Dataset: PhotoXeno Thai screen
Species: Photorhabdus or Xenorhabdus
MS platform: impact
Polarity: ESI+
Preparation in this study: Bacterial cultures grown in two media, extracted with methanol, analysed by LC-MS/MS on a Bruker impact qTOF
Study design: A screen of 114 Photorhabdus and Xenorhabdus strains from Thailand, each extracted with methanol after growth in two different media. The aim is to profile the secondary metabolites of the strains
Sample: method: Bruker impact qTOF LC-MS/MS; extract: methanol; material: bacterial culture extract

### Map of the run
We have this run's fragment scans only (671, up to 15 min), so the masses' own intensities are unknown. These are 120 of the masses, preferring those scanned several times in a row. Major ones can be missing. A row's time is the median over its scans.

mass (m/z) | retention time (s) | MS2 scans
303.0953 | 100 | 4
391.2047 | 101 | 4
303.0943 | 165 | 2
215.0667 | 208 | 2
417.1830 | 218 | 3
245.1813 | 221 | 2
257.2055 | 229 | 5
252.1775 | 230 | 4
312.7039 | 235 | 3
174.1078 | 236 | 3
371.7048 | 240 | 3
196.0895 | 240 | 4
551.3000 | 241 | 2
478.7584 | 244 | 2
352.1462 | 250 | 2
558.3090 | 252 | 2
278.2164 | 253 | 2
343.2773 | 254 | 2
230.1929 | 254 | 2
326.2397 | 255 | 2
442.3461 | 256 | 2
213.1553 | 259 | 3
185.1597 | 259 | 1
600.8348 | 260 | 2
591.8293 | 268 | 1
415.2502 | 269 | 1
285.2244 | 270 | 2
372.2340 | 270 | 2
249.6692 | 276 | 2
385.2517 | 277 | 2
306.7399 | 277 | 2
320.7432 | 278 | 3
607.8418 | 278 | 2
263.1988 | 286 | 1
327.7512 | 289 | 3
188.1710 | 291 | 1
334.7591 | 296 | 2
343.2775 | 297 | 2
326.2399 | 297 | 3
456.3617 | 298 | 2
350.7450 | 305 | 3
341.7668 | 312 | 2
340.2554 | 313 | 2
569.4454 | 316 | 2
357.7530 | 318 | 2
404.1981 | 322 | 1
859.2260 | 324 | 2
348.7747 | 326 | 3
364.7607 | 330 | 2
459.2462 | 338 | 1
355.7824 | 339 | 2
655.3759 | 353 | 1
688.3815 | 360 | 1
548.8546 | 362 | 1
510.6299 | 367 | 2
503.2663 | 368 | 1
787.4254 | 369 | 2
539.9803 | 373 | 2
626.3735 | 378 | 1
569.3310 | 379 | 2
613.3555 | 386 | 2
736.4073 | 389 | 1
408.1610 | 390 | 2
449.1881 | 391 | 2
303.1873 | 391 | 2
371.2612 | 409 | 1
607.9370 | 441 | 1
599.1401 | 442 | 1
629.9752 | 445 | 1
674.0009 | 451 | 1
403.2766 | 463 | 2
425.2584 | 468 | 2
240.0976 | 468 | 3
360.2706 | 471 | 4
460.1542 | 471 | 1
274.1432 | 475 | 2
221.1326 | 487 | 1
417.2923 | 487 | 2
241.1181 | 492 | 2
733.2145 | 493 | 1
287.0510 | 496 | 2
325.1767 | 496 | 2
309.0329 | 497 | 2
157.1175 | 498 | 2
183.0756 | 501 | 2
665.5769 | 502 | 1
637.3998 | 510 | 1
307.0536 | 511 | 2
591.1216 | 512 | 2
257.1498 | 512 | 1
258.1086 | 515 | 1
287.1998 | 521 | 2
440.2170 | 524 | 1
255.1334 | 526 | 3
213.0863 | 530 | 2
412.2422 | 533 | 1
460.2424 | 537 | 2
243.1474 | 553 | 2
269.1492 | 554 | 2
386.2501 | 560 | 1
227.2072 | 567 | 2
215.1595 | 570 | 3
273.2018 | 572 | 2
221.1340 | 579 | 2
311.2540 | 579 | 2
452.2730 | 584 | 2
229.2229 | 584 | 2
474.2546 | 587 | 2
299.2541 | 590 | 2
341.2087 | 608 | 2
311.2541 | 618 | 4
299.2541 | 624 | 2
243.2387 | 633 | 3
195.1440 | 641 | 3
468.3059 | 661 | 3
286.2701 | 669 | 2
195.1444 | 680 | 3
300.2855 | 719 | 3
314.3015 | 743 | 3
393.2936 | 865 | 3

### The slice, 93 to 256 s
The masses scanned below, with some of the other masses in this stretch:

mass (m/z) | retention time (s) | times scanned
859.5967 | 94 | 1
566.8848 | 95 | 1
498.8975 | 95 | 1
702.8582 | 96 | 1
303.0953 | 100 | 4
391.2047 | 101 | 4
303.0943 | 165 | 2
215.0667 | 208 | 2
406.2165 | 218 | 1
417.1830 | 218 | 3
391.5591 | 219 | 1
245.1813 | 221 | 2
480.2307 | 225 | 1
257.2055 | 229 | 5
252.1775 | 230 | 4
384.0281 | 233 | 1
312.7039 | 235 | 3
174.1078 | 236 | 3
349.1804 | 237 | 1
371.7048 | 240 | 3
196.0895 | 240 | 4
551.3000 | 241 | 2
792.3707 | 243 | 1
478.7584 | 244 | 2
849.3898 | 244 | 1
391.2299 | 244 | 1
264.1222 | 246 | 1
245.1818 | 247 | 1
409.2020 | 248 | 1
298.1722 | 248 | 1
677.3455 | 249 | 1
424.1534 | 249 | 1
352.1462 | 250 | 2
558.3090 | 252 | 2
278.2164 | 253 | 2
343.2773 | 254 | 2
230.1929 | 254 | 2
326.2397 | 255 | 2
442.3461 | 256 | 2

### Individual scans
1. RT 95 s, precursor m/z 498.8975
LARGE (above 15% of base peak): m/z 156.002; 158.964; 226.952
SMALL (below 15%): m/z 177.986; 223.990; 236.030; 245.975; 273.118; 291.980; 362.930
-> Likely salt cluster ion.

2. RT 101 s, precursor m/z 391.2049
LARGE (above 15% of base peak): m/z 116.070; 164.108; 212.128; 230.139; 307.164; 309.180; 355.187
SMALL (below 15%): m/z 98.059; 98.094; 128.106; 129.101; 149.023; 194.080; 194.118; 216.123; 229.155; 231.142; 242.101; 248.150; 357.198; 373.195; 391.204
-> Ion C17H31N2O8+, likely [M+H]+ of C17H30N2O8; structure open. Likely class: Carboxylic acids and derivatives.
Peak assignments:
- 98.059 C5H8NO+
- 98.094 C6H12N+
- 116.070 C5H10NO2+
- 128.106 C7H14NO+
- 129.101 C6H13N2O+
- 149.023 C8H5O3+
- 194.080 C10H12NO3+
- 194.118 C11H16NO2+
- 212.128 C11H18NO3+
- 216.123 C10H18NO4+
- 229.155 C11H21N2O3+
- 230.139 C11H20NO4+
- 242.101 C11H16NO5+
- 248.150 C11H22NO5+
- 307.164 C16H23N2O4+
- 309.180 C16H25N2O4+
- 355.187 C17H27N2O6+
- 373.195 C17H29N2O7+
- 391.204 C17H31N2O8+ (precursor)
Structure candidates for C17H30N2O8 [M+H]+, most likely first:
- CC(C)CC(NCC(=O)C(O)C(O)C(O)CO)C(=O)N1CCCC1C(=O)O (in silico) 0.17
- CCC(C)C(NCC(=O)C(O)C(O)C(O)CO)C(=O)N1CCCC1C(=O)O (in silico) 0.03
- not listed 0.80

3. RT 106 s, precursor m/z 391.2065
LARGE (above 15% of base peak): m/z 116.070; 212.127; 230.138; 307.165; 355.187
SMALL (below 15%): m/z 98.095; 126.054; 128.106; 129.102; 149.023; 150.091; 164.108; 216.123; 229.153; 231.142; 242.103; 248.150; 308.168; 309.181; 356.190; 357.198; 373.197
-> Ion C17H31N2O8+, likely [M+H]+ of C17H30N2O8; structure open. Likely class: Carboxylic acids and derivatives.
Peak assignments:
- 98.095 C6H12N+
- 116.070 C5H10NO2+
- 126.054 C6H8NO2+
- 128.106 C7H14NO+
- 129.102 C6H13N2O+
- 149.023 C8H5O3+
- 150.091 C9H12NO+
- 164.108 C10H14NO+
- 212.127 C11H18NO3+
- 216.123 C10H18NO4+
- 229.153 C11H21N2O3+
- 230.138 C11H20NO4+
- 242.103 C11H16NO5+
- 248.150 C11H22NO5+
- 307.165 C16H23N2O4+
- 309.181 C16H25N2O4+
- 355.187 C17H27N2O6+
- 373.197 C17H29N2O7+
Structure candidates for C17H30N2O8 [M+H]+, most likely first:
- CC(C)CC(NCC(=O)C(O)C(O)C(O)CO)C(=O)N1CCCC1C(=O)O (in silico) 0.17
- CCC(C)C(NCC(=O)C(O)C(O)C(O)CO)C(=O)N1CCCC1C(=O)O (in silico) 0.03
- not listed 0.80

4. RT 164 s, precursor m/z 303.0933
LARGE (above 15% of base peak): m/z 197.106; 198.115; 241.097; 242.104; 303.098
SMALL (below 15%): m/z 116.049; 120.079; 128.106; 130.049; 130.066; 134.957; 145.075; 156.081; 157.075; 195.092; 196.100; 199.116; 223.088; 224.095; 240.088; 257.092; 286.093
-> No annotation.

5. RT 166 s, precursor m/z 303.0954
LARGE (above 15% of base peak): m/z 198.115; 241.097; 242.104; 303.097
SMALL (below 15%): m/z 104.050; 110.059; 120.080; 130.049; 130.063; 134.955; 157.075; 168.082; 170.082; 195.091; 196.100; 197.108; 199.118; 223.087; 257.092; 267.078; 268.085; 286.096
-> Ion C15H15N2O5+; neutral C15H14N2O5, RDBE 10; structure open.
Peak assignments:
- 104.050 C7H6N+
- 110.059 C6H8NO+
- 120.080 C8H10N+
- 130.049 C5H8NO3+
- 130.063 C9H8N+
- 157.075 C10H9N2+
- 195.091 C13H11N2+
- 197.108 C13H13N2+
- 223.087 C14H11N2O+
- 241.097 C14H13N2O2+
- 257.092 C14H13N2O3+
- 303.097 C15H15N2O5+ (precursor)

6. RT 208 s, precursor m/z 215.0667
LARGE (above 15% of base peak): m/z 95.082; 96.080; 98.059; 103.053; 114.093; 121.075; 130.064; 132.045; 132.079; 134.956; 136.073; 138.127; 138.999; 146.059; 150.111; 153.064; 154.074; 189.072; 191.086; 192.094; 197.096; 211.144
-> Unknown.

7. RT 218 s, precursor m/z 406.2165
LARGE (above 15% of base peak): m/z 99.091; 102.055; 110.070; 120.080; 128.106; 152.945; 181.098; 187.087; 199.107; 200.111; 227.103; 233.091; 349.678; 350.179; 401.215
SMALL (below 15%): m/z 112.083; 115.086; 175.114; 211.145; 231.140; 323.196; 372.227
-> Losses from the precursor: H2S to 372.227. Fragments with one fitting formula: 115.086 C5H11N2O+, 102.055 C4H8NO2+, 99.091 C5H11N2+.

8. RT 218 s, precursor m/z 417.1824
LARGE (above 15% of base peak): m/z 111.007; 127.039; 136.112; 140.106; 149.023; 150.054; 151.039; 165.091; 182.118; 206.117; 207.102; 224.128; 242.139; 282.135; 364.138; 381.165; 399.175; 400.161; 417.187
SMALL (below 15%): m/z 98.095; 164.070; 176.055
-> Tentative composition C18H29N2O9+.
Peak assignments:
- 98.095 C6H12N+
- 111.007 C5H3O3+
- 127.039 C6H7O3+
- 136.112 C9H14N+
- 140.106 C8H14NO+
- 149.023 C8H5O3+
- 150.054 C8H8NO2+
- 151.039 C8H7O3+
- 164.070 C9H10NO2+
- 165.091 C10H13O2+
- 176.055 C6H10NO5+
- 182.118 C10H16NO2+
- 206.117 C12H16NO2+
- 207.102 C12H15O3+
- 224.128 C12H18NO3+
- 242.139 C12H20NO4+
- 364.138 C18H22NO7+
- 381.165 C18H25N2O7+
- 399.175 C18H27N2O8+
- 400.161 C18H26NO9+
- 417.187 C18H29N2O9+ (precursor)

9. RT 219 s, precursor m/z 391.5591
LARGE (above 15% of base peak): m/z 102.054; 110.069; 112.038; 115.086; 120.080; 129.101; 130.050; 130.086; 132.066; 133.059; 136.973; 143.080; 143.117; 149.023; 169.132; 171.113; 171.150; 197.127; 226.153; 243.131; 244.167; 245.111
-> Fragments with one fitting formula: 115.086 C5H11N2O+, 102.054 C4H8NO2+.

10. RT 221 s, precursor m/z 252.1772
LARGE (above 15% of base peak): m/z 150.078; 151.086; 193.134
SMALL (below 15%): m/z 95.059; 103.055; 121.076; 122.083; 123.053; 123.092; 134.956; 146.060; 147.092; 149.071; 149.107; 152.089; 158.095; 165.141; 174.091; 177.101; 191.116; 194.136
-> Ion C12H22N5O+, likely [M+H]+ of C12H21N5O; structure open. This scan alone may not settle the call.
Peak assignments:
- 95.059 C5H7N2+
- 103.055 C8H7+
- 121.076 C7H9N2+
- 123.092 C7H11N2+
- 147.092 C9H11N2+
- 149.071 C8H9N2O+
- 150.078 C6H8N5+
- 151.086 C8H11N2O+
- 177.101 C10H13N2O+
- 191.116 C11H15N2O+
- 193.134 C11H17N2O+
Structure candidates for C12H21N5O [M+H]+, most likely first:
- CC(C)C1C(=O)C(CCCNC(=N)N)=NC=C1N 0.13
- CCC(C)c1ncc(CCCNC(=N)N)[nH]c1=O (in silico) 0.05
- Arglecin, CC(C)Cc1ncc(CCCNC(=N)N)[nH]c1=O 0.04
- not listed 0.78

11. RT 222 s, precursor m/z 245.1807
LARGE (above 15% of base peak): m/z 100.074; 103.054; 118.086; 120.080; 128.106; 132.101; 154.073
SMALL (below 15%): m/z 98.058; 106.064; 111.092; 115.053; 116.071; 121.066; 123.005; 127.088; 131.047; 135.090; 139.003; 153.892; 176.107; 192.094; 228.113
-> Fragments with one fitting formula: 111.092 C6H11N2+.

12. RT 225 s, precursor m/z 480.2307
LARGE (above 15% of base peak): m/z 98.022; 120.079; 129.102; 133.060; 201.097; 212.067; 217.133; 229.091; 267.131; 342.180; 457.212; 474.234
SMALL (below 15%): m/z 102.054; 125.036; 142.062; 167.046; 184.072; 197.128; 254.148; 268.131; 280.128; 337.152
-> Fragments with one fitting formula: 102.054 C4H8NO2+.

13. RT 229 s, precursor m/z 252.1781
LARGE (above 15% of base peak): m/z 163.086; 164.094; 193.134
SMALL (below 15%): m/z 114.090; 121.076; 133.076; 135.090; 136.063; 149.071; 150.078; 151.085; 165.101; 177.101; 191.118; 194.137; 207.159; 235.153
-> Ion C12H22N5O+, likely [M+H]+ of C12H21N5O; structure open. Likely class: Diazines.
Peak assignments:
- 114.090 C6H12NO+
- 121.076 C7H9N2+
- 133.076 C8H9N2+
- 135.090 C8H11N2+
- 149.071 C8H9N2O+
- 163.086 C9H11N2O+
- 165.101 C9H13N2O+
- 177.101 C10H13N2O+
- 191.118 C11H15N2O+
- 193.134 C11H17N2O+
Structure candidates for C12H21N5O [M+H]+, most likely first:
- CC(C)C1C(=O)C(CCCNC(=N)N)=NC=C1N 0.21
- CCC(C)c1ncc(CCCNC(=N)N)[nH]c1=O (in silico) 0.09
- Arglecin, CC(C)Cc1ncc(CCCNC(=N)N)[nH]c1=O 0.07
- not listed 0.63

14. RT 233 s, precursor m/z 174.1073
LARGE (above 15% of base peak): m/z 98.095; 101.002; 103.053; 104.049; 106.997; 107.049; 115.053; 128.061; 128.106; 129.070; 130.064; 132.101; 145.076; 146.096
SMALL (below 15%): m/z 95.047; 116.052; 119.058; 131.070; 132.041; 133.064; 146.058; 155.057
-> Not annotated.

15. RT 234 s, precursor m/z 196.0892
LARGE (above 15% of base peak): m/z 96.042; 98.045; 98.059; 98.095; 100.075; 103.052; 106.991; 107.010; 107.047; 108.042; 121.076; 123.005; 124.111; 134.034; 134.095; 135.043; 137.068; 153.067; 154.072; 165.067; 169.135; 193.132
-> Unknown.

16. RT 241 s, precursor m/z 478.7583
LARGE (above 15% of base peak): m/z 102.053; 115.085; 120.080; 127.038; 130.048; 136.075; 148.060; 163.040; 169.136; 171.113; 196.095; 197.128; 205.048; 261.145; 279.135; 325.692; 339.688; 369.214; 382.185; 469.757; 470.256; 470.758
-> Fragments with one fitting formula: 115.085 C5H11N2O+, 102.053 C4H8NO2+.

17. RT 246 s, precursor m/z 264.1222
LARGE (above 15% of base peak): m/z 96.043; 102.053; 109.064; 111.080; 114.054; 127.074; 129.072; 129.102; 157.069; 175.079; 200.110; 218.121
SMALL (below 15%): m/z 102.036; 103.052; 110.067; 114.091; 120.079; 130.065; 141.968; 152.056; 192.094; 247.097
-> Fragments with one fitting formula: 102.053 C4H8NO2+. Formula candidates: C11H22NO4S+ 0.48.

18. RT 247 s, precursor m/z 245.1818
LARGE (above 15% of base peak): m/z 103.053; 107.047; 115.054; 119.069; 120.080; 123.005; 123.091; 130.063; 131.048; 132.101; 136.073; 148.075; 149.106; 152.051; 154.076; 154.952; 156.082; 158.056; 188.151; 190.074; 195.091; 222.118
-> Fragments with one fitting formula: 119.069 C5H11O3+.

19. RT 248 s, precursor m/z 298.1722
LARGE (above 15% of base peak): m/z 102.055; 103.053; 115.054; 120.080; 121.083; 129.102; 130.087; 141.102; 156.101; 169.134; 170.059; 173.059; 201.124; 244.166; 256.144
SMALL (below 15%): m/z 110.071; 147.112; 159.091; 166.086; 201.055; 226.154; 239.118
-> Fragments with one fitting formula: 102.055 C4H8NO2+.

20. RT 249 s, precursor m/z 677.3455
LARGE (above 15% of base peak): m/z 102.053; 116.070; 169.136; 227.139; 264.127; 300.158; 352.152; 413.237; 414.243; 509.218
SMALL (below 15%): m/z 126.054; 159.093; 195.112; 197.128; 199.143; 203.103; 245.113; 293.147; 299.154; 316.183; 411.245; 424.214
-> Fragments with one fitting formula: 116.070 C5H10NO2+, 102.053 C4H8NO2+.

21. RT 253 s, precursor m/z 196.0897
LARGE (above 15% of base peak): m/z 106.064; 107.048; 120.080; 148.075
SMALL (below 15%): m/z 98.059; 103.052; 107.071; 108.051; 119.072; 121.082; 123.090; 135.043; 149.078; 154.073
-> Formula candidates: C9H14N3S+ 0.19.

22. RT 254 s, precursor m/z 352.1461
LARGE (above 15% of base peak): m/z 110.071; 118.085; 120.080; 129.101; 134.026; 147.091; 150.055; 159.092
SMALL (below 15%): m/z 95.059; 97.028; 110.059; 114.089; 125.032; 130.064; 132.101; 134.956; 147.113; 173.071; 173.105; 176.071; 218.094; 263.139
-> Ion C16H22N3O6+, likely [M+H]+ of C16H21N3O6; structure open. This scan alone may not settle the call.
Peak assignments:
- 95.059 C5H7N2+
- 97.028 C5H5O2+
- 110.059 C6H8NO+
- 110.071 C5H8N3+
- 114.089 C6H12NO+
- 118.085 C5H12NO2+
- 120.080 C8H10N+
- 125.032 C5H5N2O2+
- 129.101 C6H13N2O+
- 130.064 C9H8N+
- 132.101 C6H14NO2+
- 147.091 C9H11N2+
- 147.113 C6H15N2O2+
- 150.055 C8H8NO2+
- 159.092 C10H11N2+
- 173.071 C10H9N2O+
- 173.105 C11H13N2+
- 176.071 C10H10NO2+
- 263.139 C14H19N2O3+
Structure candidates for C16H21N3O6 [M+H]+, most likely first:
- Cc1cc2nc(C(N)=O)c(=O)n(CC(O)C(O)C(O)CO)c2cc1C 0.42
- Cc1ccc2nc(C(N)=O)c(=O)n(CC(O)C(O)C(O)CO)c2c1C 0.06
- not listed 0.52

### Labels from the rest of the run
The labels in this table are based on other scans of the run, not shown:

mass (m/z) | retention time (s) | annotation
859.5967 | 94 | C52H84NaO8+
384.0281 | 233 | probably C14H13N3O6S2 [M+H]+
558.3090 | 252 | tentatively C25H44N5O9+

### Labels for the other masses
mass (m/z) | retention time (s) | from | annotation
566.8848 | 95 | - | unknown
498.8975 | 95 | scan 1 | probably a salt cluster ion
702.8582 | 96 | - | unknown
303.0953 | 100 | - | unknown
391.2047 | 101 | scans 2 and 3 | probably C17H30N2O8 [M+H]+
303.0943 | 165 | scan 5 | C15H15N2O5+
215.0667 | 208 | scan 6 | unknown
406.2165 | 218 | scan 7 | unknown
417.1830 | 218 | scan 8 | tentatively C18H29N2O9+
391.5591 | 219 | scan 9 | unknown
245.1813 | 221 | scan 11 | unknown
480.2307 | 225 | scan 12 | unknown
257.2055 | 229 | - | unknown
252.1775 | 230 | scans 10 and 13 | probably C12H21N5O [M+H]+
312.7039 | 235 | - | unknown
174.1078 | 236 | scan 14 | unknown
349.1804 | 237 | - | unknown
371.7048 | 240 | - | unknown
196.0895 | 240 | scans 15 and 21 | unknown
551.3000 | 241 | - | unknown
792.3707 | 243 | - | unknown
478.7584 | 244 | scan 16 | unknown
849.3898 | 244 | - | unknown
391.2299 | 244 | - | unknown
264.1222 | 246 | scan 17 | unknown
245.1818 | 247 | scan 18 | unknown
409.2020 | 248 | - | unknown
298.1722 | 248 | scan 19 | unknown
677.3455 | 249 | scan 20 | unknown
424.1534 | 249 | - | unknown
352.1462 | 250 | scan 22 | probably C16H21N3O6 [M+H]+
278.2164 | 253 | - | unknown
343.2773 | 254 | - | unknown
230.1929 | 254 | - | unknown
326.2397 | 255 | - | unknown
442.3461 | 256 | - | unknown